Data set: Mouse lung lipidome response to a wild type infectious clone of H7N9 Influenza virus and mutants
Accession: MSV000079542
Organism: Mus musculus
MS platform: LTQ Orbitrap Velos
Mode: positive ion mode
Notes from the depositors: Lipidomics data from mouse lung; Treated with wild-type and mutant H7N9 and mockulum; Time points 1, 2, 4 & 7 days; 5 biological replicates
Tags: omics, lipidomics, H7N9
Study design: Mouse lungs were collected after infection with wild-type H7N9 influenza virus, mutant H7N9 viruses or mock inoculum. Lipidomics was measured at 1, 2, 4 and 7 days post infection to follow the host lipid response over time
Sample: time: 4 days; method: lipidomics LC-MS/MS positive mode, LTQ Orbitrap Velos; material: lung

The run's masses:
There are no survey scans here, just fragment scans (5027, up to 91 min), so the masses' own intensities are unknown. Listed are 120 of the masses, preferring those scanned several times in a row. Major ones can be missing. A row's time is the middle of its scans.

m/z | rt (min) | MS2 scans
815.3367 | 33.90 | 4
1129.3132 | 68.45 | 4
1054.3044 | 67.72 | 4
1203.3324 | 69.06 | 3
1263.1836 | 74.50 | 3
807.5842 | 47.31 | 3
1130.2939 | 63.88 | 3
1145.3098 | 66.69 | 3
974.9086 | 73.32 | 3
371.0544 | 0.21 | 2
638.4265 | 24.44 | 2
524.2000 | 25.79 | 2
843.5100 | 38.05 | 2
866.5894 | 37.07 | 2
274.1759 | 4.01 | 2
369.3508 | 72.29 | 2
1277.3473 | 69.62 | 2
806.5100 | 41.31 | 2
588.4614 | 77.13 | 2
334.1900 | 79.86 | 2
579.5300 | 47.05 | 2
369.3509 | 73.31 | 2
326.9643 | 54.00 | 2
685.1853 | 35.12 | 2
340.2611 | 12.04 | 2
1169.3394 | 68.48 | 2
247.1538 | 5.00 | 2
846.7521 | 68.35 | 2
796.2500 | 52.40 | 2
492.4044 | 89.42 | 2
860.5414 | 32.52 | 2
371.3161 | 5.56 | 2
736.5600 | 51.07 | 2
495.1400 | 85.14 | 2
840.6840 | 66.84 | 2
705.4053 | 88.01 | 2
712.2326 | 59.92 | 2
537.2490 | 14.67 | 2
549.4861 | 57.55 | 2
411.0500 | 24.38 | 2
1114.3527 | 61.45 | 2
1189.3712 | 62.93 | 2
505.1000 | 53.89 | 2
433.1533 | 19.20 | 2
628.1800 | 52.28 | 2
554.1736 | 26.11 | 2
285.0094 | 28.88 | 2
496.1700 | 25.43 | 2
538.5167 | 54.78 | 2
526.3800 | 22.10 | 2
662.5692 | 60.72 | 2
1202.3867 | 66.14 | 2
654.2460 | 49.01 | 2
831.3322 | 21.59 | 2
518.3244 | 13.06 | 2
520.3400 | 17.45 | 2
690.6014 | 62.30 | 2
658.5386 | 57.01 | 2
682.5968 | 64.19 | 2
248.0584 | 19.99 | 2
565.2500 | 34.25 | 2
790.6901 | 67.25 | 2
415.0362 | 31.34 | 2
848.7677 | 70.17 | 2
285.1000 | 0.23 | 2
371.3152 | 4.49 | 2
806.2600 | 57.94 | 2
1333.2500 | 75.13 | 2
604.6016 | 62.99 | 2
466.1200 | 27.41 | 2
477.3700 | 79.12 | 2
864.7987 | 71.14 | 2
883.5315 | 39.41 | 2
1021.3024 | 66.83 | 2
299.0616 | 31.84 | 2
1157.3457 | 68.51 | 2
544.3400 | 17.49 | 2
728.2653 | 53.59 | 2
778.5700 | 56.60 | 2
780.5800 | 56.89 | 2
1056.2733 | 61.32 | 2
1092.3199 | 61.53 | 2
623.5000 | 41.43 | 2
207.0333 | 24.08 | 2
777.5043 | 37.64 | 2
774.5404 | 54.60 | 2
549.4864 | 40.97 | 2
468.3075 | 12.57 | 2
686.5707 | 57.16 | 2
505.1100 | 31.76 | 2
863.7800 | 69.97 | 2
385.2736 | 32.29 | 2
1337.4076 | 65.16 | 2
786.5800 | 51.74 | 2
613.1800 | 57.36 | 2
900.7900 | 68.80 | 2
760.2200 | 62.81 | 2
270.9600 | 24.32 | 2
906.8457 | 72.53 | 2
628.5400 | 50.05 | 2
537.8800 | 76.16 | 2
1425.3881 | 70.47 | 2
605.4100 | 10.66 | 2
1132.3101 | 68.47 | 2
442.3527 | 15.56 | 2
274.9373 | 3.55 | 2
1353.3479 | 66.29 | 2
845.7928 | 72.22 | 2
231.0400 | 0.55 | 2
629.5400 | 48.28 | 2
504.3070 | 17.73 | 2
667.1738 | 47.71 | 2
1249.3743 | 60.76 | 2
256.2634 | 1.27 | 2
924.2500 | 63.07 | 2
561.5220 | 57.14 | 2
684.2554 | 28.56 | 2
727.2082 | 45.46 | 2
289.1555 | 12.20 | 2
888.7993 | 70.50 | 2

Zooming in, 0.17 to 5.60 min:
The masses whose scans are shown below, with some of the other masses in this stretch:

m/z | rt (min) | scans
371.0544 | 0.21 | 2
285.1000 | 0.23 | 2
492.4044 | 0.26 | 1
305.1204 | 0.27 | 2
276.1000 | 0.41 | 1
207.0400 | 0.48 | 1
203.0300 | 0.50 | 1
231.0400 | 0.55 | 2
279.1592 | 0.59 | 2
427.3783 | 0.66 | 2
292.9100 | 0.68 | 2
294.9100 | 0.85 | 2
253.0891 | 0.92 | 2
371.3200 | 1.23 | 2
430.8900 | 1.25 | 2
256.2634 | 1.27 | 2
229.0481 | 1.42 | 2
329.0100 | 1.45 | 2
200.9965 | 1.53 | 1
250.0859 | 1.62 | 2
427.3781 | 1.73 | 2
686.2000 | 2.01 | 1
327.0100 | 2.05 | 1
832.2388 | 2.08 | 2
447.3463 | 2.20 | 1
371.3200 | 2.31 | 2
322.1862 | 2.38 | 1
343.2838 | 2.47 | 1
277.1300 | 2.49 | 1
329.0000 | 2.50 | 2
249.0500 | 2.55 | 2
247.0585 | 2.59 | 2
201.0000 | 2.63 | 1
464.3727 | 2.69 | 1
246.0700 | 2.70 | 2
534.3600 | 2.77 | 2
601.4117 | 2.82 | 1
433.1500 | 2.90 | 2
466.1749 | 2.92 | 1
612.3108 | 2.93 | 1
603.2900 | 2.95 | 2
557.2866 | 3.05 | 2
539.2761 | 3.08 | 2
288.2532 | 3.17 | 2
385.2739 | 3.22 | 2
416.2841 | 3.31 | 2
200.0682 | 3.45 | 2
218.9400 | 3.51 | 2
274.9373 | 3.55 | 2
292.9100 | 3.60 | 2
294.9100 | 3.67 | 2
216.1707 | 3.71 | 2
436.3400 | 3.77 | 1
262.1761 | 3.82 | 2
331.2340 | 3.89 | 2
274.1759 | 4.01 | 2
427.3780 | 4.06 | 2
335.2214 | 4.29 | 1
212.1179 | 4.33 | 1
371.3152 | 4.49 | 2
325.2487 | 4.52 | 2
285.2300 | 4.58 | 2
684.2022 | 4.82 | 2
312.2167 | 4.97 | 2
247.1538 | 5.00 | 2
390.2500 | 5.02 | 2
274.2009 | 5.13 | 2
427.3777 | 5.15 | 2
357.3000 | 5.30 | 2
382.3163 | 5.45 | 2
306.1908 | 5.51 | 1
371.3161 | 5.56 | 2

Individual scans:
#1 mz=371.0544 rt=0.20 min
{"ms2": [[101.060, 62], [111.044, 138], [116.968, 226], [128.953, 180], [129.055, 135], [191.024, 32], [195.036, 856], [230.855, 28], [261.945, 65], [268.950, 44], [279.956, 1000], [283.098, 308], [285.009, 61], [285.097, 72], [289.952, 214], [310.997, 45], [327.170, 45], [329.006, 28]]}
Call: Likely metal adduct ion. This scan alone may not settle the call. (p = 0.74)

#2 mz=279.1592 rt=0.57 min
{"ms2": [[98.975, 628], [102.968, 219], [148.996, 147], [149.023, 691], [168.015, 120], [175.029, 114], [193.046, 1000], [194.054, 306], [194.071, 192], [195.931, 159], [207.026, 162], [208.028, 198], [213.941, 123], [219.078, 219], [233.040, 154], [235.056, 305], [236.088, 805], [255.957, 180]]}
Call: The ion is C16H23O4+. This scan alone may not settle the call.

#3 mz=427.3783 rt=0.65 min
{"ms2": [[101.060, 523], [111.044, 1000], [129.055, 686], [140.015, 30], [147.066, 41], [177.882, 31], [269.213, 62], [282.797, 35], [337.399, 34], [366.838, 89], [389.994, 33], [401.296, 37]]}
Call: Ion C26H51O4+, likely [M+H]+ of C26H50O4; structure open. (p = 0.99). Likely class: Fatty Acyls.
Fragment ions:
147.066 C6H11O4+
129.055 C6H9O3+
111.044 C6H7O2+
101.060 C5H9O2+
Chance of each structure for C26H50O4 [M+H]+:
bis(8-methylnonyl) hexanedioate, CC(C)CCCCCCCOC(=O)CCCCC(=O)OCCCCCCCC(C)C 21%
didecyl hexanedioate, CCCCCCCCCCOC(=O)CCCCC(=O)OCCCCCCCCCC 8%
bis(5-methyl-2-propan-2-ylhexyl) hexanedioate, CC(C)CCC(COC(=O)CCCCC(=O)OCC(CCC(C)C)C(C)C)C(C)C 3%
none of these 68%

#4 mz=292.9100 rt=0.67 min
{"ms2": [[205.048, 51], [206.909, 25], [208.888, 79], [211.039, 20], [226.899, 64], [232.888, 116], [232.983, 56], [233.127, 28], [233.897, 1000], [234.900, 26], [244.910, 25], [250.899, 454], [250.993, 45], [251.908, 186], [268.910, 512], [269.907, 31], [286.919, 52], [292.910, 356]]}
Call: Likely inorganic or metal-containing ion. (p = 0.80)

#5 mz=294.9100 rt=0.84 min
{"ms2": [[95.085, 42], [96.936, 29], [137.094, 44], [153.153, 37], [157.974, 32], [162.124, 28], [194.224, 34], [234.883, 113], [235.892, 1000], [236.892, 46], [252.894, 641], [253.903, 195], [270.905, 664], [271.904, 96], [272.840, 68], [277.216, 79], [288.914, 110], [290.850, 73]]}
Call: Likely inorganic or metal-containing ion. (p = 0.80)

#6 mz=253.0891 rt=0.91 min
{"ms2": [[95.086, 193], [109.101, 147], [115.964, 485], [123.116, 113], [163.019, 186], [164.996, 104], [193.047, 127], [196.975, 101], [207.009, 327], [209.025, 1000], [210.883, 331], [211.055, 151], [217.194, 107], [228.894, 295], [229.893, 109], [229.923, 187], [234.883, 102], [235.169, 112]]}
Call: Fragments with one fitting formula: 123.116 C9H15+, 109.101 C8H13+, 95.086 C7H11+.

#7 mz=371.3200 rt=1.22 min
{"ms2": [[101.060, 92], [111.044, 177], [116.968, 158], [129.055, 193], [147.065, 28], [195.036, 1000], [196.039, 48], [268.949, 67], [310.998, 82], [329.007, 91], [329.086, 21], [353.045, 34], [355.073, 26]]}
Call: Fragments with one fitting formula: 129.055 C6H9O3+, 111.044 C6H7O2+, 101.060 C5H9O2+.

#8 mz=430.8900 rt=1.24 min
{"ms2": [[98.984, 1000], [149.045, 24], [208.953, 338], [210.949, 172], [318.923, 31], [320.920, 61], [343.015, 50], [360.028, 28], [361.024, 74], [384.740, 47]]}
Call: Likely inorganic or metal-containing ion. (p = 0.80)

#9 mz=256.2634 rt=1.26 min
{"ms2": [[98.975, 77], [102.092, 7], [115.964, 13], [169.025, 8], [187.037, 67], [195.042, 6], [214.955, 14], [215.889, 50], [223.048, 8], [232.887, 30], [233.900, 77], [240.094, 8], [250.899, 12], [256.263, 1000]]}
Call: Tentative composition C16H34NO+. This scan alone may not settle the call.

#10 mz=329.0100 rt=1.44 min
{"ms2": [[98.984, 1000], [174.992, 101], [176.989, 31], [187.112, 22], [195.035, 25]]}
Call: Tentative formulas, best first: C11H10ClN4O4S+ 0.19.

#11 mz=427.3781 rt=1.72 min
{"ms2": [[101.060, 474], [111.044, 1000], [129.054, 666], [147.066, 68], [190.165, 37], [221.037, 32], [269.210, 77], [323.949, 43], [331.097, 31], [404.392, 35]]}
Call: Ion C26H51O4+, likely [M+H]+ of C26H50O4; structure open. (p = 0.99). Likely class: Fatty Acyls.
Fragment ions:
269.210 C16H29O3+ (C10H22O lost)
147.066 C6H11O4+
129.054 C6H9O3+
111.044 C6H7O2+
101.060 C5H9O2+
Chance of each structure for C26H50O4 [M+H]+:
bis(8-methylnonyl) hexanedioate, CC(C)CCCCCCCOC(=O)CCCCC(=O)OCCCCCCCC(C)C 21%
didecyl hexanedioate, CCCCCCCCCCOC(=O)CCCCC(=O)OCCCCCCCCCC 8%
bis(5-methyl-2-propan-2-ylhexyl) hexanedioate, CC(C)CCC(COC(=O)CCCCC(=O)OCC(CCC(C)C)C(C)C)C(C)C 3%
none of these 68%

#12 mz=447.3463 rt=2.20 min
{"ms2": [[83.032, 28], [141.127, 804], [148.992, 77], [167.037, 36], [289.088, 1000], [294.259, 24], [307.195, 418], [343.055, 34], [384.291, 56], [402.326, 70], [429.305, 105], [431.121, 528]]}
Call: Tentative composition C28H47O4+. Some main peaks are unassigned, so the spectrum may be mixed.

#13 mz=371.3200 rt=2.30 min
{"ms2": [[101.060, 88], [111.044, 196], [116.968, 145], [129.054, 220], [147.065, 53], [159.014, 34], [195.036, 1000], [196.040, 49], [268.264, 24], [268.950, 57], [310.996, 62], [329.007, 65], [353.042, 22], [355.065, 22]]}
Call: Fragments with one fitting formula: 129.054 C6H9O3+, 111.044 C6H7O2+, 101.060 C5H9O2+.

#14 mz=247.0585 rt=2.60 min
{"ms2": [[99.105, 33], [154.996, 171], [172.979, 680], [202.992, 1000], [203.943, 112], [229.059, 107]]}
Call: Tentative composition C6H16O8P+. This scan alone may not settle the call. Some main peaks are unassigned, so the spectrum may be mixed.

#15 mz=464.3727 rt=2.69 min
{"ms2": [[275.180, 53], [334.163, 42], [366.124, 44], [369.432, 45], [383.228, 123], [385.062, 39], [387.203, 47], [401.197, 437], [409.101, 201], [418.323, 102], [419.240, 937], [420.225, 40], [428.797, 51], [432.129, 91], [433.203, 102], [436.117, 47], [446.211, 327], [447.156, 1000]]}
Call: Tentative composition C28H50NO4+. Some main peaks are unassigned, so the spectrum may be mixed.

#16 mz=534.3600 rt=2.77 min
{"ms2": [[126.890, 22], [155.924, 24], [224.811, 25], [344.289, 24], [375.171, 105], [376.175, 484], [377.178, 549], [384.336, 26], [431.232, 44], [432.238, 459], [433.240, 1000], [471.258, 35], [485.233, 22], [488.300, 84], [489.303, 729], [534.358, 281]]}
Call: Tentative formulas, best first: C31H52NO4S+ 0.14. Losses from the precursor: C2H7N to 489.303.

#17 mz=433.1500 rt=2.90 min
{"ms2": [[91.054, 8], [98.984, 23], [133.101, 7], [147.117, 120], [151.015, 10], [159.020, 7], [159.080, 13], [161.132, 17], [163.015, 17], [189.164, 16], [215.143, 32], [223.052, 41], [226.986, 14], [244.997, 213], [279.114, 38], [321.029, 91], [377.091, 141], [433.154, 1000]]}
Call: Fragments with one fitting formula: 161.132 C12H17+, 147.117 C11H15+.

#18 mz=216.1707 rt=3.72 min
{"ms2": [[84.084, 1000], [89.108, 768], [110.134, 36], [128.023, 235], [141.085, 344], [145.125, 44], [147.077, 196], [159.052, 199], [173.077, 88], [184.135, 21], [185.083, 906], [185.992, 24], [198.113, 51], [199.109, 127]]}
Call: The ion is C10H22N3O2+. This scan alone may not settle the call. Some main peaks are unassigned, so the spectrum may be mixed.

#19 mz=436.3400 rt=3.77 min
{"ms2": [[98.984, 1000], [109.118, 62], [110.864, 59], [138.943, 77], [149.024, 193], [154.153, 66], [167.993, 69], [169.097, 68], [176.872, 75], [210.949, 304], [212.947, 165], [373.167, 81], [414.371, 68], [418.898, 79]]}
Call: Tentative composition C26H46NO4+. Some main peaks are unassigned, so the spectrum may be mixed.

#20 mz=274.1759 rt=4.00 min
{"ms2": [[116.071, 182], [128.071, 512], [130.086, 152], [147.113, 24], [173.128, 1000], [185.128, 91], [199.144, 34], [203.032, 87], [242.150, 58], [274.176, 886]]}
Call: Tentative composition C12H24N3O4+. (p = 0.80).
Fragment ions:
274.176 precursor
242.150 C11H20N3O3+ (CH4O lost)
185.128 C9H17N2O2+ (C3H7NO2 lost)
173.128 C8H17N2O2+ (C4H7NO2 lost)
130.086 C6H12NO2+ (C6H12N2O2 lost)
128.071 C6H10NO2+ (C6H14N2O2 lost)
116.071 C5H10NO2+ (C7H14N2O2 lost)

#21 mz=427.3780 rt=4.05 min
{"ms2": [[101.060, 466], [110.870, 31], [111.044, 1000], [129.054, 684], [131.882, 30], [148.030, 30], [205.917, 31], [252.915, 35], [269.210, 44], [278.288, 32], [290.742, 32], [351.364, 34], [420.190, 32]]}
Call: Ion C26H51O4+, likely [M+H]+ of C26H50O4; structure open. (p = 0.99). Likely class: Fatty Acyls.
Fragment ions:
129.054 C6H9O3+
111.044 C6H7O2+
101.060 C5H9O2+
Chance of each structure for C26H50O4 [M+H]+:
bis(8-methylnonyl) hexanedioate, CC(C)CCCCCCCOC(=O)CCCCC(=O)OCCCCCCCC(C)C 21%
didecyl hexanedioate, CCCCCCCCCCOC(=O)CCCCC(=O)OCCCCCCCCCC 8%
bis(5-methyl-2-propan-2-ylhexyl) hexanedioate, CC(C)CCC(COC(=O)CCCCC(=O)OCC(CCC(C)C)C(C)C)C(C)C 3%
none of these 68%

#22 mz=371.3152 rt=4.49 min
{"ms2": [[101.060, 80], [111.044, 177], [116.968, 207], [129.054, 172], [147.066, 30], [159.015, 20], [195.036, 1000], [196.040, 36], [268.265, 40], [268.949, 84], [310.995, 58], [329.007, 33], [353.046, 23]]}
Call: The ion is C22H43O4+. Some main peaks are unassigned, so the spectrum may be mixed.

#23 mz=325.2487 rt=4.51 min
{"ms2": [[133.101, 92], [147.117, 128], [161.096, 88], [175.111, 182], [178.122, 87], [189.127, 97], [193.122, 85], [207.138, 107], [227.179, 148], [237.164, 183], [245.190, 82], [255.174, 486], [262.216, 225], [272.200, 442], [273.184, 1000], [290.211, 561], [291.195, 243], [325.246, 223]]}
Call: Tentative composition C18H33N2O3+. This scan alone may not settle the call.

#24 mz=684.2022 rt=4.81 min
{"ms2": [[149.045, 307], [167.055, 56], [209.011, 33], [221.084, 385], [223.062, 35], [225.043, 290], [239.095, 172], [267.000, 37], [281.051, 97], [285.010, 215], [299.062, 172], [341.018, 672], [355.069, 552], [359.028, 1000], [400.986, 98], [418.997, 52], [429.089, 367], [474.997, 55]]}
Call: Likely siloxane background ion. (p = 0.95)

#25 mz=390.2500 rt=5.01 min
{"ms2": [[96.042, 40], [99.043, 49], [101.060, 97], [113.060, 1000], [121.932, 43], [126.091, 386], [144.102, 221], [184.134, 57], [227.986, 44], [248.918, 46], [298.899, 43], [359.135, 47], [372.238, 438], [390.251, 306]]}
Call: Fragments with one fitting formula: 144.102 C7H14NO2+, 113.060 C6H9O2+, 101.060 C5H9O2+.

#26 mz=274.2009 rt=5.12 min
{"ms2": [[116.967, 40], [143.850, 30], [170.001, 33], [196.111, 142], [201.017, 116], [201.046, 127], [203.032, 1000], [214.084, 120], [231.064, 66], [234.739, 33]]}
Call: Tentative composition C14H28NO4+. This scan alone may not settle the call.

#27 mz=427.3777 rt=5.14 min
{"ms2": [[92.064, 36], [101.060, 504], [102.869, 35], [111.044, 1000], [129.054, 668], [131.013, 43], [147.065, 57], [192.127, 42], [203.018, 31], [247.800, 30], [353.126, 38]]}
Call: Ion C26H51O4+, likely [M+H]+ of C26H50O4; structure open. (p = 0.99). Likely class: Fatty Acyls.
Fragment ions:
147.065 C6H11O4+
129.054 C6H9O3+
111.044 C6H7O2+
101.060 C5H9O2+
Chance of each structure for C26H50O4 [M+H]+:
bis(8-methylnonyl) hexanedioate, CC(C)CCCCCCCOC(=O)CCCCC(=O)OCCCCCCCC(C)C 21%
didecyl hexanedioate, CCCCCCCCCCOC(=O)CCCCC(=O)OCCCCCCCCCC 8%
bis(5-methyl-2-propan-2-ylhexyl) hexanedioate, CC(C)CCC(COC(=O)CCCCC(=O)OCC(CCC(C)C)C(C)C)C(C)C 3%
none of these 68%

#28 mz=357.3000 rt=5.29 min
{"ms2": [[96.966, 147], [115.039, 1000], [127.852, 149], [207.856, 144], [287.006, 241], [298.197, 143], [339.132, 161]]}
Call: Ion C21H41O4+, likely [M+H]+ of C21H40O4; structure open. (p = 0.90). Likely class: Fatty Acyls. This scan alone may not settle the call.
Fragment ions:
115.039 C5H7O3+

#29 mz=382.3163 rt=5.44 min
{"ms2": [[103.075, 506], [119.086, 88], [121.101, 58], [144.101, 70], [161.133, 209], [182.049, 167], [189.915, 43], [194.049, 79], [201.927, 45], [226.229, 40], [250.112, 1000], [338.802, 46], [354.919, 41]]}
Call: Fragments with one fitting formula: 161.133 C12H17+, 121.101 C9H13+, 119.086 C9H11+, 103.075 C5H11O2+.

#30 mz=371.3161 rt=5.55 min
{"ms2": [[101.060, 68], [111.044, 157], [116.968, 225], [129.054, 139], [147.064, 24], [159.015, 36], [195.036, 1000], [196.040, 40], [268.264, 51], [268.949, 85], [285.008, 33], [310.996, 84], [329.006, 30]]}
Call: The ion is C22H43O4+. Some main peaks are unassigned, so the spectrum may be mixed.

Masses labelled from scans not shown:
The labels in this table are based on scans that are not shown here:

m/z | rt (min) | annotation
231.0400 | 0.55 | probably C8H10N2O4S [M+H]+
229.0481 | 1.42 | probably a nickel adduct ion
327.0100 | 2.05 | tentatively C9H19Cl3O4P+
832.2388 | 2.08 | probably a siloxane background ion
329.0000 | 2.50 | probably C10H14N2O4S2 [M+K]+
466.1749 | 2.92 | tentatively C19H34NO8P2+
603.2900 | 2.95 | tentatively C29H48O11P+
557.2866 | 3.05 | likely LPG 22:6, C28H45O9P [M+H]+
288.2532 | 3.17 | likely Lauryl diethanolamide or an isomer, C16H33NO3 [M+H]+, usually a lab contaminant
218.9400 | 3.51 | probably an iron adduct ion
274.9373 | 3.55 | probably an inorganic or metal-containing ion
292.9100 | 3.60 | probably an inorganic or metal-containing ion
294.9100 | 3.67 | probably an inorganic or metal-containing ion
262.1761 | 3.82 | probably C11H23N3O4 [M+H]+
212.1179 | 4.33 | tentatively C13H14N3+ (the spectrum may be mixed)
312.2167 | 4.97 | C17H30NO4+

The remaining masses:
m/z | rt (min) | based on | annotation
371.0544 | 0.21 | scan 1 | probably a metal adduct ion
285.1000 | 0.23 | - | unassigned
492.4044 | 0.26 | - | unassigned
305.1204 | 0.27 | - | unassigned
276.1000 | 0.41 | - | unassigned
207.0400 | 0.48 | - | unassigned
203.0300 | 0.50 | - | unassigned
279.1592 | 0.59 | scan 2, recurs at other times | probably C16H23O4+ (perhaps background, or a peak's tail)
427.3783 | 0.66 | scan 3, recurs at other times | probably C26H50O4 [M+H]+ (perhaps background, or a peak's tail)
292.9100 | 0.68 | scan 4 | probably an inorganic or metal-containing ion
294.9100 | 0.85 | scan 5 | probably an inorganic or metal-containing ion
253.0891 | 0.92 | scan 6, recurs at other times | unassigned (perhaps background, or a peak's tail)
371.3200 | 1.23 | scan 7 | unassigned
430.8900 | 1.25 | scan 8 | probably an inorganic or metal-containing ion
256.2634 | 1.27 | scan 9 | tentatively C16H34NO+
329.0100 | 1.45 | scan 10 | unassigned
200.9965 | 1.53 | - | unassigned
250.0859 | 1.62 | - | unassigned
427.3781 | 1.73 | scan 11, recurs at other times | probably C26H50O4 [M+H]+ (perhaps background, or a peak's tail)
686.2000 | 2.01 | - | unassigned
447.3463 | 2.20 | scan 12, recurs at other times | tentatively C28H47O4+ (the spectrum may be mixed) (perhaps background, or a peak's tail)
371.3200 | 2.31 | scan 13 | unassigned
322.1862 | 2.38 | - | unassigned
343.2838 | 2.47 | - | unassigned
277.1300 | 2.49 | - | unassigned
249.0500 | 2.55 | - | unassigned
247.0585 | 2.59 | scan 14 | tentatively C6H16O8P+ (the spectrum may be mixed)
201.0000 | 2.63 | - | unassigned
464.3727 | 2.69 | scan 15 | tentatively C28H50NO4+ (the spectrum may be mixed)
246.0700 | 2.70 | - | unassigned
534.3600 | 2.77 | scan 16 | unassigned
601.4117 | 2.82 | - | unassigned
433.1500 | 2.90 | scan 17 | unassigned
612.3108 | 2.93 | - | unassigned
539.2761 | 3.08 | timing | probably [M+H-H2O]+ of the molecule that gives 557.2866 (likely LPG 22:6)
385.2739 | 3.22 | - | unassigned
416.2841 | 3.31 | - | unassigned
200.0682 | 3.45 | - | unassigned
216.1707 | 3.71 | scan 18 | probably C10H22N3O2+ (the spectrum may be mixed)
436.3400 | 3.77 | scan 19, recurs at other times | tentatively C26H46NO4+ (the spectrum may be mixed) (perhaps background, or a peak's tail)
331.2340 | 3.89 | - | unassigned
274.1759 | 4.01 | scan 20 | tentatively C12H24N3O4+
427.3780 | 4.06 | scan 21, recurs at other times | probably C26H50O4 [M+H]+ (perhaps background, or a peak's tail)
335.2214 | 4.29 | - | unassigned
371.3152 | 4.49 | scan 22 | probably C22H43O4+ (the spectrum may be mixed)
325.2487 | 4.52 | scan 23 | tentatively C18H33N2O3+
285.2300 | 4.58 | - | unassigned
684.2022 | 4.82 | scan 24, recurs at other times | probably a siloxane background ion (perhaps background, or a peak's tail)
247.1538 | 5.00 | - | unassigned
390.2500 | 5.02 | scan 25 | unassigned
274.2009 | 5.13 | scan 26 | tentatively C14H28NO4+
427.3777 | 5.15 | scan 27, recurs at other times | probably C26H50O4 [M+H]+ (perhaps background, or a peak's tail)
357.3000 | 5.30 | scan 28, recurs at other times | probably C21H40O4 [M+H]+ (perhaps background, or a peak's tail)
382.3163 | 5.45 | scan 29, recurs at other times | unassigned (perhaps background, or a peak's tail)
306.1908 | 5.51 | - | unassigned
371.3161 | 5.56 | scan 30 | probably C22H43O4+ (the spectrum may be mixed)

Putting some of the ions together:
- At 3.05 min, 2 masses probably come from one molecule, likely LPG 22:6 (C28H45O9P): 557.2866 [M+H]+ and 539.2761 [M+H-H2O]+.